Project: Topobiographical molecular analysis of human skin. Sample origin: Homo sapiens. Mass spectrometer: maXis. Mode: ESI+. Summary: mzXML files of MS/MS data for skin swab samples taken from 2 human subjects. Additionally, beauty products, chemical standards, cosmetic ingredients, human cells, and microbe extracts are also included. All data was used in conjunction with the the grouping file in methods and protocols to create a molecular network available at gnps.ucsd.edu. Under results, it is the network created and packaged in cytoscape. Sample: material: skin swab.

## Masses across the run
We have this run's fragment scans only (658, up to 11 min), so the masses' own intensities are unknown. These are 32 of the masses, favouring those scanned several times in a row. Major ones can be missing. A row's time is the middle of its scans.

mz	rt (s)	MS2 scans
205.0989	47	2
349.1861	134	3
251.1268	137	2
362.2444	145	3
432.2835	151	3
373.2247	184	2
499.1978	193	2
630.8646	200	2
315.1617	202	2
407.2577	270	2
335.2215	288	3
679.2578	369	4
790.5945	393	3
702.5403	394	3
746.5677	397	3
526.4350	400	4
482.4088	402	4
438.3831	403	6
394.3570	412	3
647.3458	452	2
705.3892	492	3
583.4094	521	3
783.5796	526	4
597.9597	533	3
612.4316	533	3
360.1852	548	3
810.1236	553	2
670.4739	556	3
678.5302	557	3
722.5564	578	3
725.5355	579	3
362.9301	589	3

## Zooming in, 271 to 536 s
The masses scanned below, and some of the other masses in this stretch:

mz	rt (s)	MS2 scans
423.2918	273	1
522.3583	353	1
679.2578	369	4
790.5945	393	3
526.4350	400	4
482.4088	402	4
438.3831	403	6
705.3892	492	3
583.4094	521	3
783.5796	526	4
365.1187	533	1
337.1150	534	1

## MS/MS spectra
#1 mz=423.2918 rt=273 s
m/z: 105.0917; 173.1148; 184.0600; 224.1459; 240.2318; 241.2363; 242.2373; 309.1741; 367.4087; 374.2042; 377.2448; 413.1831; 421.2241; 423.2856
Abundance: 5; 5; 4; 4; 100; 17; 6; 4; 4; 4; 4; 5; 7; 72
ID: [M+H]+ of C20H42N2O5S; probably CCCCCCCCCCCC(=O)NCCC[N+](C)(C)CC(O)CS(=O)(=O)[O-] or a near isomer. Likely class: Fatty Acyls.

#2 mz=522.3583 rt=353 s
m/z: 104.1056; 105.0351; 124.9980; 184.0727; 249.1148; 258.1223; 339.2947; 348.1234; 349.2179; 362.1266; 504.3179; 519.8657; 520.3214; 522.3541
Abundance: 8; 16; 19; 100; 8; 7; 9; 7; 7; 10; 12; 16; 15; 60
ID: Tentative composition C26H53NO7P+. Likely class: Glycerophospholipids.

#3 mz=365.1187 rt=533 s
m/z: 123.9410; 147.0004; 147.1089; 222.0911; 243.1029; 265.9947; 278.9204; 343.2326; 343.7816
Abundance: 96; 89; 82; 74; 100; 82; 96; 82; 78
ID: Tentative composition C16H22NaO8+. This ion alone may not settle the call.

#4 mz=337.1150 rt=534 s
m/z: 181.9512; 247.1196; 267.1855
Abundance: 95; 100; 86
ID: Tentative composition C17H18N2NaO4+.

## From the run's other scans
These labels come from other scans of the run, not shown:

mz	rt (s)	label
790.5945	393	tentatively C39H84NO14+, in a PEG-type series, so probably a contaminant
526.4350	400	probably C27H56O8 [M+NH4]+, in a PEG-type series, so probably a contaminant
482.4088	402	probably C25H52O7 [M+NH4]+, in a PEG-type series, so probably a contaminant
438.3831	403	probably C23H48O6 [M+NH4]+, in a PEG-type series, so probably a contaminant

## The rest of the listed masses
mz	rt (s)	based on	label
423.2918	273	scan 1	likely CCCCCCCCCCCC(=O)NCCC[N+](C)(C)CC(O)CS(=O)(=O)[O-] or an isomer, C20H42N2O5S [M+H]+, usually a lab contaminant
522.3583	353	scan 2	tentatively C26H53NO7P+
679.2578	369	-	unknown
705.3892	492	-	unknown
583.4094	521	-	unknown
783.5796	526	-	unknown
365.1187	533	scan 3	tentatively C16H22NaO8+
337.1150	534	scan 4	tentatively C17H18N2NaO4+